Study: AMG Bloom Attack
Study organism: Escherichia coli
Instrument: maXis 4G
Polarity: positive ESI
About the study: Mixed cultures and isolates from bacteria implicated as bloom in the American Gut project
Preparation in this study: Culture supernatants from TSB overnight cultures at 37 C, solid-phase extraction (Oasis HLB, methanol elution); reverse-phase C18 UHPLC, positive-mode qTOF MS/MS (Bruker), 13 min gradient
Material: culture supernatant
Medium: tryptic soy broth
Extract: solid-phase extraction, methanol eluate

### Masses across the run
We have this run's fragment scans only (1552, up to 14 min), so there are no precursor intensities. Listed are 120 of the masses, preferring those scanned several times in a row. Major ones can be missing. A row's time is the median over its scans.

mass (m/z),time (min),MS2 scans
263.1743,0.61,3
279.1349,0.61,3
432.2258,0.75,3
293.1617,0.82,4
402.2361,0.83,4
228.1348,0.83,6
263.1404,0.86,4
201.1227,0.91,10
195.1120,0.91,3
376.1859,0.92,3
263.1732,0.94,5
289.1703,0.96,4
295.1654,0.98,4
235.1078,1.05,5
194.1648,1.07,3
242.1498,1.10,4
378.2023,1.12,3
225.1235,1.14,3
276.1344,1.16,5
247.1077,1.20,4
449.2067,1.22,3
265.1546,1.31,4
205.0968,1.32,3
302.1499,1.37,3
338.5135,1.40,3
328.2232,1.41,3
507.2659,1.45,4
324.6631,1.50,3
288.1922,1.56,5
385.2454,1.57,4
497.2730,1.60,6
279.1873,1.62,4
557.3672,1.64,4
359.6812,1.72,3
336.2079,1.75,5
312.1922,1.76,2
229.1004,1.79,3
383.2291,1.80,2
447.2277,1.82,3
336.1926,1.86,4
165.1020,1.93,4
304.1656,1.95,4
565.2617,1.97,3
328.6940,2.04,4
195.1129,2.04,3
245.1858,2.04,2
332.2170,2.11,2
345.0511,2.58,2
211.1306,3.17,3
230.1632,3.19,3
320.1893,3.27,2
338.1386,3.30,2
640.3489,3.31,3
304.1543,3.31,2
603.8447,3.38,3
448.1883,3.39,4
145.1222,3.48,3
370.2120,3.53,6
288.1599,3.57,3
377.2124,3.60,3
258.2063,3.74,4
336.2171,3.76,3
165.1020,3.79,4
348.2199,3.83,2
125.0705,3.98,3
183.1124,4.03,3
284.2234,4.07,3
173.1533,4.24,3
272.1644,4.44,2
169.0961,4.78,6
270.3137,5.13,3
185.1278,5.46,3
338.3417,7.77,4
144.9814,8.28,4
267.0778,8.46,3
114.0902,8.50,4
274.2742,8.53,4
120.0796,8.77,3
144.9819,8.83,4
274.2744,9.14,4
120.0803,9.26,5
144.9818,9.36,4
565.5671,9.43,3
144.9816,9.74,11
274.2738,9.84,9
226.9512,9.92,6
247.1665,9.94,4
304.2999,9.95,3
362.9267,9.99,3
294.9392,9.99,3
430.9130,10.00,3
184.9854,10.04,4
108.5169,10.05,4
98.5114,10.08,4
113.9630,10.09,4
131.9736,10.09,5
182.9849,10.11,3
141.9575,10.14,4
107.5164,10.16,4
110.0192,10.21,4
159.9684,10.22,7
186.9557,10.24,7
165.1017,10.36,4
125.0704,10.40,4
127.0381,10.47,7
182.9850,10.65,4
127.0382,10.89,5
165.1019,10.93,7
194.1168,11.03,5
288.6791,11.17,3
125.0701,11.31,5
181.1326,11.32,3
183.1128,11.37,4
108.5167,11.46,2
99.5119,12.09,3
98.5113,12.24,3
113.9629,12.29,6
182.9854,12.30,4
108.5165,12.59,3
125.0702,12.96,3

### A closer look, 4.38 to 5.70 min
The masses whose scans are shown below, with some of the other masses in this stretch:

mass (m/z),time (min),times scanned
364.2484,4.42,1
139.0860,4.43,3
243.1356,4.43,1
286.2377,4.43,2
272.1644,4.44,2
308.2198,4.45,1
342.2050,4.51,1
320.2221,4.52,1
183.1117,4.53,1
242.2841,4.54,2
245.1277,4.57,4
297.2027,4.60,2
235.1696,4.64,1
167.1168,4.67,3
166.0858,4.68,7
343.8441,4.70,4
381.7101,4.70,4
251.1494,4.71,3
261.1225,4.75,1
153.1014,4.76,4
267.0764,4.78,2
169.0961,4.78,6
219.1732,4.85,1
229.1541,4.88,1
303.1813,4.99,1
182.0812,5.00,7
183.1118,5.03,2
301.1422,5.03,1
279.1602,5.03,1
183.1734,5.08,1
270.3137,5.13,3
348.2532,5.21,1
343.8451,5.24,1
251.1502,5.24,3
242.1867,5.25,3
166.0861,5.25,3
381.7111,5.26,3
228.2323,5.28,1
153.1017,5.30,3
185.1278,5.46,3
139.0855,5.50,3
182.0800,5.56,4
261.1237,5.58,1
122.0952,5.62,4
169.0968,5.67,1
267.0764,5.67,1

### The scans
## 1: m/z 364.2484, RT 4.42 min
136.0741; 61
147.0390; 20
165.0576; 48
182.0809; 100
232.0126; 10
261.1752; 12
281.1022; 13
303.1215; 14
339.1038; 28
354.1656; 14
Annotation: [M+H]+ of C21H33NO4; probably N-Dodecanoyl-Tyrosine, CCCCCCCCCCCC(=O)NC(Cc1ccc(O)cc1)C(=O)O or a near isomer.

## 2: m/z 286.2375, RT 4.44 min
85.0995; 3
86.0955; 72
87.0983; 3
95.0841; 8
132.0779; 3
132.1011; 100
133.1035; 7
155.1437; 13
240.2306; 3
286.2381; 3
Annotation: [M+H]+ of C16H31NO3; a weak lead is 2-(decanoylamino)hexanoic acid, CCCCCCCCCC(=O)NC(CCCC)C(=O)O or something close to it. Class: Carboxylic acids and derivatives.
Annotated peaks: 286.2381 = C16H32NO3+ precursor; 132.1011 = C6H14NO2+ (loss of C10H18O); 86.0955 = C5H12N+

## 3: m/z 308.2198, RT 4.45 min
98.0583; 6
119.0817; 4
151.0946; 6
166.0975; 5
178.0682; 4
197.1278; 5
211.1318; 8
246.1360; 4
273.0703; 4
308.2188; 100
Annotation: Appears at about the same time as scan 2, and the two masses fit one molecule, C16H31NO3, as [M+H]+ there and [M+Na]+ here. So this ion is probably C16H31NNaO3+.

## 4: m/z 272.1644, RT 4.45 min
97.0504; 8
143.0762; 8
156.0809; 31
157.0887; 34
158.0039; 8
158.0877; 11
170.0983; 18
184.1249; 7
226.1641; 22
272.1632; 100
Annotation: Ion C17H22NO2+, likely [M+H]+ of C17H21NO2; structure open.

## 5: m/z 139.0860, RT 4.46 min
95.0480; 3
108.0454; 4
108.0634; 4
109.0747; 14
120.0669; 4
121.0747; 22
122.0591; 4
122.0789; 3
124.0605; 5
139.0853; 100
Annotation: Ion C7H11N2O+, likely [M+H]+ of C7H10N2O; structure open.
Annotated peaks: 139.0853 = C7H11N2O+ precursor; 122.0591 = C7H8NO+ (loss of NH3); 121.0747 = C7H9N2+ (loss of H2O); 120.0669 = C7H8N2+•; 109.0747 = C6H9N2+ (loss of CH2O); 95.0480 = C6H7O+ (loss of CH4N2)
Ranked candidates for C7H10N2O [M+H]+: 2-(3-methylpyrazin-2-yl)ethanol, Cc1nccnc1CCO (22%); 2-(6-methylpyrazin-2-yl)ethanol, Cc1cncc(CCO)n1 (21%); 2-(5-methylpyrazin-2-yl)ethanol, Cc1cnc(CCO)cn1 (5%); 3-(2-methyl-1H-imidazol-5-yl)prop-2-en-1-ol, Cc1ncc(C=CCO)[nH]1 (3%); not listed (49%)

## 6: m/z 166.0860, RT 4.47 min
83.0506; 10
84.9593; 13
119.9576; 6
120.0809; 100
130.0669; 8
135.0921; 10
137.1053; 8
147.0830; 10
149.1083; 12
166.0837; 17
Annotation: Ion C9H12NO2+, likely [M+H]+ of C9H11NO2; structure open.
Annotated peaks: 120.0809 = C8H10N+ (loss of CH2O2)

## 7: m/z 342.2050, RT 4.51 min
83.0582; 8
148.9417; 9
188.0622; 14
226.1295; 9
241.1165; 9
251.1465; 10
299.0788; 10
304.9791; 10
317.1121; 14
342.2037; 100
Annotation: Composition C19H29NNaO3+; not identified further. This ion alone may not settle the call.

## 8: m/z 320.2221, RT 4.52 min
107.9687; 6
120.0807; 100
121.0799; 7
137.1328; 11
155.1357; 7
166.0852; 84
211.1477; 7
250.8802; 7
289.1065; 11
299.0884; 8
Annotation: [M+H]+ of C19H29NO3; a weak lead is Phe-C10:0, CCCCCCCCCC(=O)NC(Cc1ccccc1)C(=O)O or something close to it. Class: Carboxylic acids and derivatives. This scan alone may not settle the call.
Annotated peaks: 211.1477 = C16H19+; 166.0852 = C9H12NO2+ (loss of C10H18O); 137.1328 = C10H17+ (loss of C9H13NO3); 120.0807 = C8H10N+
Ranked candidates for C19H29NO3 [M+H]+: Phe-C10:0, CCCCCCCCCC(=O)NC(Cc1ccccc1)C(=O)O (38%); 2-(3,7-dimethyloctanoylamino)-3-phenylpropanoic acid, CC(C)CCCC(C)CC(=O)NC(Cc1ccccc1)C(=O)O (7%); not listed (55%)

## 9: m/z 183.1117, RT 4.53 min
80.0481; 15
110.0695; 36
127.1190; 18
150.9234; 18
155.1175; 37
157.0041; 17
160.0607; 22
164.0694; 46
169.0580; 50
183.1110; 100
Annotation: Tentative composition C9H15N2O2+. This scan alone may not settle the call.

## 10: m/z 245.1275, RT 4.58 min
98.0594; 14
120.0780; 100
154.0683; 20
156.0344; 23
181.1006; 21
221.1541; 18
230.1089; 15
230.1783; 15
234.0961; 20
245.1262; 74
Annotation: Tentative composition C14H17N2O2+. Some main peaks are unassigned, so the spectrum may be mixed.

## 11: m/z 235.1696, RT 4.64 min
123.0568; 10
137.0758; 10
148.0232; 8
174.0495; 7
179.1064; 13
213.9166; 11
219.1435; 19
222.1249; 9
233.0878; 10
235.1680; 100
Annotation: Tentative composition C15H23O2+. This scan alone may not settle the call.

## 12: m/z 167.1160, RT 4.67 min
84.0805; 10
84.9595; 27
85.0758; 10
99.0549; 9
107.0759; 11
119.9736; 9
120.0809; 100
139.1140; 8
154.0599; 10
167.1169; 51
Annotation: Low-mass fragments fit 99.0549 C4H7N2O+, 85.0758 C4H9N2+, 84.0805 C5H10N+.

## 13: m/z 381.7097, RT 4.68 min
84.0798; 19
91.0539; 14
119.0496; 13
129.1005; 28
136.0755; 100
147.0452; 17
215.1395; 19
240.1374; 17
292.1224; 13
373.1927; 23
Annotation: Low-mass fragments fit 91.0539 C7H7+, 84.0798 C5H10N+.

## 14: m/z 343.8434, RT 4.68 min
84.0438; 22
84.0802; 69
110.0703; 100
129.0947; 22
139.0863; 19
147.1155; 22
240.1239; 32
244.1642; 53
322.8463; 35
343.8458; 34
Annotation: Low-mass fragments fit 110.0703 C5H8N3+, 84.0802 C5H10N+, 84.0438 C4H6NO+.

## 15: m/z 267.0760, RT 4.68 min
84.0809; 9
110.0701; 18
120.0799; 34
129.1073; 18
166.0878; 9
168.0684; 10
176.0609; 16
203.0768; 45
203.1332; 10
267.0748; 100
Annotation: Low-mass fragments fit 84.0809 C5H10N+.

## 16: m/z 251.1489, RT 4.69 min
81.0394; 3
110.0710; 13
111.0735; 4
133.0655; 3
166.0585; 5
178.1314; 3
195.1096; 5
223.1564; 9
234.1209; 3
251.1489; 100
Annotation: Tentative composition C12H19N4O2+. This scan alone may not settle the call.

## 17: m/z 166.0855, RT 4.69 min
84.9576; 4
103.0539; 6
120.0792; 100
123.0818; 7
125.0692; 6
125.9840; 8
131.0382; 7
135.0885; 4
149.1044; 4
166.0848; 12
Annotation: Composition C9H12NO2+; not identified further. This scan alone may not settle the call.

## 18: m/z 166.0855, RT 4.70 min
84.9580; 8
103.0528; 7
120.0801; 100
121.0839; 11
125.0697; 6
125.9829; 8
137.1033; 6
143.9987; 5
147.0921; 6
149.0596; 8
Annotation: Composition C9H12NO2+; not identified further.
Annotated peaks: 149.0596 = C9H9O2+ (loss of NH3); 120.0801 = C8H10N+ (loss of CH2O2); 103.0528 = C8H7+ (loss of CH5NO2)
Ranked candidates for C9H8O2 [M+NH4]+: Cinnamic acid, O=C(O)C=Cc1ccccc1 (25%); not listed (75%)

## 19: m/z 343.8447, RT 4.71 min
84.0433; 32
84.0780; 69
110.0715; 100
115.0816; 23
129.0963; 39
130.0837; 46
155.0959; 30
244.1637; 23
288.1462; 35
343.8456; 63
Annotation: No confident match or formula.

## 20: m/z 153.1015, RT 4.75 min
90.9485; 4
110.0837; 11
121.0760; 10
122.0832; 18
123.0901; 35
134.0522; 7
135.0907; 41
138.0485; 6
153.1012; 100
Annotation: Ion C8H13N2O+, likely [M+H]+ of C8H12N2O; structure open.
Annotated peaks: 153.1012 = C8H13N2O+ precursor; 135.0907 = C8H11N2+ (loss of H2O); 122.0832 = C7H10N2+•; 121.0760 = C7H9N2+ (loss of CH4O)

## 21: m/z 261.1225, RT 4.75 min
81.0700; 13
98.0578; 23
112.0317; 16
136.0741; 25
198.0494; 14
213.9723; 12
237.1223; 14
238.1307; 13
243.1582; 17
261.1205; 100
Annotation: Tentative composition C14H17N2O3+. This scan alone may not settle the call.

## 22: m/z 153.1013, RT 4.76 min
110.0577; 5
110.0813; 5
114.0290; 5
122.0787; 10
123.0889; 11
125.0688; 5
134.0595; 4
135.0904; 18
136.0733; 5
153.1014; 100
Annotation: Composition C8H13N2O+; not identified further. This scan alone may not settle the call.

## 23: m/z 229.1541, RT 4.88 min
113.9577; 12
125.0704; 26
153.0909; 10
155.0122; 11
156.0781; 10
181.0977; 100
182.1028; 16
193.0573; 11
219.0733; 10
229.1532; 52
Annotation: Tentative composition C11H21N2O3+. This ion alone may not settle the call.
Annotated peaks: 229.1532 = C11H21N2O3+ precursor; 181.0977 = C9H13N2O2+; 153.0909 = C9H13O2+ (loss of C2H8N2O); 125.0704 = C6H9N2O+ (loss of C5H12O2)

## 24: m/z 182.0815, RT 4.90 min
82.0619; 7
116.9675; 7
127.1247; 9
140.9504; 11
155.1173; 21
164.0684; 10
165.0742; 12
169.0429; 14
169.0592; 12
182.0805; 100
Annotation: Tentative composition C9H12NO3+.

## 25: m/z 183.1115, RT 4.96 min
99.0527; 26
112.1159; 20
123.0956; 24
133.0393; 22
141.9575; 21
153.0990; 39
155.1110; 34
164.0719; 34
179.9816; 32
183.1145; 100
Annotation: Not annotated.

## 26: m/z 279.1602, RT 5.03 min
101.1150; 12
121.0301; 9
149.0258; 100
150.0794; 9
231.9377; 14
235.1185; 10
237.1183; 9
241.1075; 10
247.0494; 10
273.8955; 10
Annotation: Ion C16H23O4+, likely [M+H]+ of C16H22O4; structure open. Some main peaks are unassigned, so the spectrum may be mixed.

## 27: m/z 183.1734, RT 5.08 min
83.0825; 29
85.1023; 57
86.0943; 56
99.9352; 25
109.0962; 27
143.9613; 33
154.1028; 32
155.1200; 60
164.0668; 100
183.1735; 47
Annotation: Tentative composition C12H23O+. This scan alone may not settle the call.

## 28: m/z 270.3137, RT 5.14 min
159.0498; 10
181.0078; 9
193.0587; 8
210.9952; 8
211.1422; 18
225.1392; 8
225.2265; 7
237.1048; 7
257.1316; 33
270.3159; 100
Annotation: Tentative composition C18H40N+. This scan alone may not settle the call.

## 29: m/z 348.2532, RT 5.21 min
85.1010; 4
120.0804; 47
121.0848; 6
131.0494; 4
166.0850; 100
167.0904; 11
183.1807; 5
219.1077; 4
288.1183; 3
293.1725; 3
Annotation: Composition C21H34NO3+; not identified further. This scan alone may not settle the call.
Annotated peaks: 166.0850 = C9H12NO2+ (loss of C12H22O); 120.0804 = C8H10N+; 85.1010 = C6H13+

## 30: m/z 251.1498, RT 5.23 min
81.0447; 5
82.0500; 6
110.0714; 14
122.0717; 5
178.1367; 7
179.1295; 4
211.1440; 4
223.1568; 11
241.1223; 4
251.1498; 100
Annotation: Ion C12H19N4O2+, likely [M+H]+ of C12H18N4O2; structure open.

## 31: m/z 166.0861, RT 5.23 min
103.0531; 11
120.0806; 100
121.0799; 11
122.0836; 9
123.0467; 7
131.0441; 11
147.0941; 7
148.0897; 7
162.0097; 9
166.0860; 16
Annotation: Ion C9H12NO2+, likely [M+H]+ of C9H11NO2; structure open.
Annotated peaks: 166.0860 = C9H12NO2+ precursor; 120.0806 = C8H10N+ (loss of CH2O2); 103.0531 = C8H7+ (loss of CH5NO2)
Ranked candidates: Cinnamic acid, O=C(O)C=Cc1ccccc1 as [M+NH4]+ (10%); Phenylalanine, NC(Cc1ccccc1)C(=O)O as [M+H]+ (9%); not listed (81%)

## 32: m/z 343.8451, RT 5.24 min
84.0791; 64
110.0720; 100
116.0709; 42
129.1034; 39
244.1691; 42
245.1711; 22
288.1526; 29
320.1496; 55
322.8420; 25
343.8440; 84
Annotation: Low-mass fragments fit 116.0709 C5H10NO2+.

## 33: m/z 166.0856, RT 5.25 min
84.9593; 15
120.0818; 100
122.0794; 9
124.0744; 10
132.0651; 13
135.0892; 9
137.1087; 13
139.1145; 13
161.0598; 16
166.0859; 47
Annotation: Ion C9H12NO2+, likely [M+H]+ of C9H11NO2; structure open.

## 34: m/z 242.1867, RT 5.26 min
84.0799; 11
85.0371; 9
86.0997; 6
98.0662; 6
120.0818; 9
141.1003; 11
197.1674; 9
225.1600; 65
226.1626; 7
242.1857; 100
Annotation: Ion C12H24N3O2+, likely [M+H]+ of C12H23N3O2; structure open.
Annotated peaks: 242.1857 = C12H24N3O2+ precursor; 225.1600 = C12H21N2O2+ (loss of NH3); 84.0799 = C5H10N+ (loss of C7H14N2O2)

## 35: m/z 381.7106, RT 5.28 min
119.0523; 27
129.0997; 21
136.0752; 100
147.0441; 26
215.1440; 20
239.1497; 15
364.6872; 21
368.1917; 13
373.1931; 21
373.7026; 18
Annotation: Unknown.

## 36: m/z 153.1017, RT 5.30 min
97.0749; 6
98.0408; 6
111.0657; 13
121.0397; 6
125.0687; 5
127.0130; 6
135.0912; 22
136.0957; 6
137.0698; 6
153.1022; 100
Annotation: Tentative composition C8H13N2O+. This scan alone may not settle the call.

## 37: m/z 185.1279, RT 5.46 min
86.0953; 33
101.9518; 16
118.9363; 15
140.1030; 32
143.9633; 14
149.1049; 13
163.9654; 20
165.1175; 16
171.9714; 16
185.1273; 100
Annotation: Tentative composition C9H17N2O2+. Some main peaks are unassigned, so the spectrum may be mixed.

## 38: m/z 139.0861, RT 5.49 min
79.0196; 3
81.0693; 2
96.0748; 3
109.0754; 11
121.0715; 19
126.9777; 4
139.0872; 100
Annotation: Composition C7H11N2O+; not identified further. This scan alone may not settle the call.

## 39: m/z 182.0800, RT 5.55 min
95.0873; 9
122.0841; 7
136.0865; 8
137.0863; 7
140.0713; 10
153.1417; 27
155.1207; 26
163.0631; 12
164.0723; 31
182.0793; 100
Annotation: Tentative composition C9H12NO3+. This scan alone may not settle the call.

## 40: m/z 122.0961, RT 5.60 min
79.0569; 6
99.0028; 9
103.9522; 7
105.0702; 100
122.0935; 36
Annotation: Composition C8H12N+; not identified further.
Annotated peaks: 105.0702 = C8H9+ (loss of NH3)

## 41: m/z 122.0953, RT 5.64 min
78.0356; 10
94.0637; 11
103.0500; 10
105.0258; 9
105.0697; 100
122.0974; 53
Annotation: Mass differences fit C2H4 to 94.0637. Low-mass fragments fit 105.0697 C8H9+.

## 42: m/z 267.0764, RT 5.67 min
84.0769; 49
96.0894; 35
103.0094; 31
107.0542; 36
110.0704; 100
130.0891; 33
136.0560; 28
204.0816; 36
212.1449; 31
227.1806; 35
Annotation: Low-mass fragments fit 110.0704 C5H8N3+.

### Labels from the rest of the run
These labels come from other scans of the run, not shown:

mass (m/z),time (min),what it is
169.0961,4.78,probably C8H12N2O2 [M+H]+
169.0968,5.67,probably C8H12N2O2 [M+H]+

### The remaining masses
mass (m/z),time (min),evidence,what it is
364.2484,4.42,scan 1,"likely N-Dodecanoyl-Tyrosine or an isomer, C21H33NO4 [M+H]+"
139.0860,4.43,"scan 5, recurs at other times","probably C7H10N2O [M+H]+ (perhaps background, or a peak's tail)"
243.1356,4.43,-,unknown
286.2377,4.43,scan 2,"tentatively 2-(decanoylamino)hexanoic acid or an isomer, C16H31NO3 [M+H]+"
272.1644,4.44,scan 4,probably C17H21NO2 [M+H]+
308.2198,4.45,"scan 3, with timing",probably [M+Na]+ of the molecule that gives 286.2377 (tentatively 2-(decanoylamino)hexanoic acid or an isomer)
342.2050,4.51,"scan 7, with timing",probably [M+Na]+ of the molecule that gives 320.2221 (tentatively Phe-C10:0 or an isomer)
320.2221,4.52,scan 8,"tentatively Phe-C10:0 or an isomer, C19H29NO3 [M+H]+"
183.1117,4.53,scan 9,tentatively C9H15N2O2+
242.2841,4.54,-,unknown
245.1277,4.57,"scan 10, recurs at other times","tentatively C14H17N2O2+ (the spectrum may be mixed) (perhaps background, or a peak's tail)"
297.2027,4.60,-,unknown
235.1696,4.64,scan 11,tentatively C15H23O2+
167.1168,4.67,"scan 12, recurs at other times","unknown (perhaps background, or a peak's tail)"
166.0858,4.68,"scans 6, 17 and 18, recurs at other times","probably C9H11NO2 [M+H]+ (perhaps background, or a peak's tail)"
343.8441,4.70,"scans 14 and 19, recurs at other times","unknown (perhaps background, or a peak's tail)"
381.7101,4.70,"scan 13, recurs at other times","unknown (perhaps background, or a peak's tail)"
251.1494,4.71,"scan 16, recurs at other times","tentatively C12H19N4O2+ (perhaps background, or a peak's tail)"
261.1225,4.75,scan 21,tentatively C14H17N2O3+
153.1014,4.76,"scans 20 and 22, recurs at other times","probably C8H12N2O [M+H]+ (perhaps background, or a peak's tail)"
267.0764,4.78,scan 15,unknown
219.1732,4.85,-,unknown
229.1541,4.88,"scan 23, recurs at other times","tentatively C11H21N2O3+ (perhaps background, or a peak's tail)"
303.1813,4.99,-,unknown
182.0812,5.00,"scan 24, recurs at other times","tentatively C9H12NO3+ (perhaps background, or a peak's tail)"
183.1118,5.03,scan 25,unknown
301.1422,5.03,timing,probably [M+Na]+ of the molecule that gives 279.1602 (C16H22O4)
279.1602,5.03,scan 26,probably C16H22O4 [M+H]+ (the spectrum may be mixed)
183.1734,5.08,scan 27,tentatively C12H23O+
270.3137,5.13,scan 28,tentatively C18H40N+
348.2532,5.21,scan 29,probably C21H34NO3+
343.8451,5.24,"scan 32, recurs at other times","unknown (perhaps background, or a peak's tail)"
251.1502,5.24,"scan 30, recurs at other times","probably C12H18N4O2 [M+H]+ (perhaps background, or a peak's tail)"
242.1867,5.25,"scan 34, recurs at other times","probably C12H23N3O2 [M+H]+ (perhaps background, or a peak's tail)"
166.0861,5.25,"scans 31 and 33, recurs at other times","probably C9H11NO2 [M+H]+ (perhaps background, or a peak's tail)"
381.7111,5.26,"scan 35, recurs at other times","unknown (perhaps background, or a peak's tail)"
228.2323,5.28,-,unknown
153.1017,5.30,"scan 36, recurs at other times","tentatively C8H13N2O+ (perhaps background, or a peak's tail)"
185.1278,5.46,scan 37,tentatively C9H17N2O2+ (the spectrum may be mixed)
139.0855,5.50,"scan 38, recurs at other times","probably C7H11N2O+ (perhaps background, or a peak's tail)"
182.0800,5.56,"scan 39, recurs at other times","tentatively C9H12NO3+ (perhaps background, or a peak's tail)"
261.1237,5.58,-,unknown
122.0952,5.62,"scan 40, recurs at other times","C8H12N+ (perhaps background, or a peak's tail)"
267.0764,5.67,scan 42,unknown

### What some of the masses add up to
- At 4.43 min, 2 masses probably come from one molecule, tentatively 2-(decanoylamino)hexanoic acid or an isomer (C16H31NO3): 286.2377 [M+H]+ and 308.2198 [M+Na]+.
- At 4.52 min, 2 masses probably come from one molecule, tentatively Phe-C10:0 or an isomer (C19H29NO3): 320.2221 [M+H]+ and 342.2050 [M+Na]+.
- At 5.03 min, 2 masses probably come from one molecule, C16H22O4: 279.1602 [M+H]+ and 301.1422 [M+Na]+.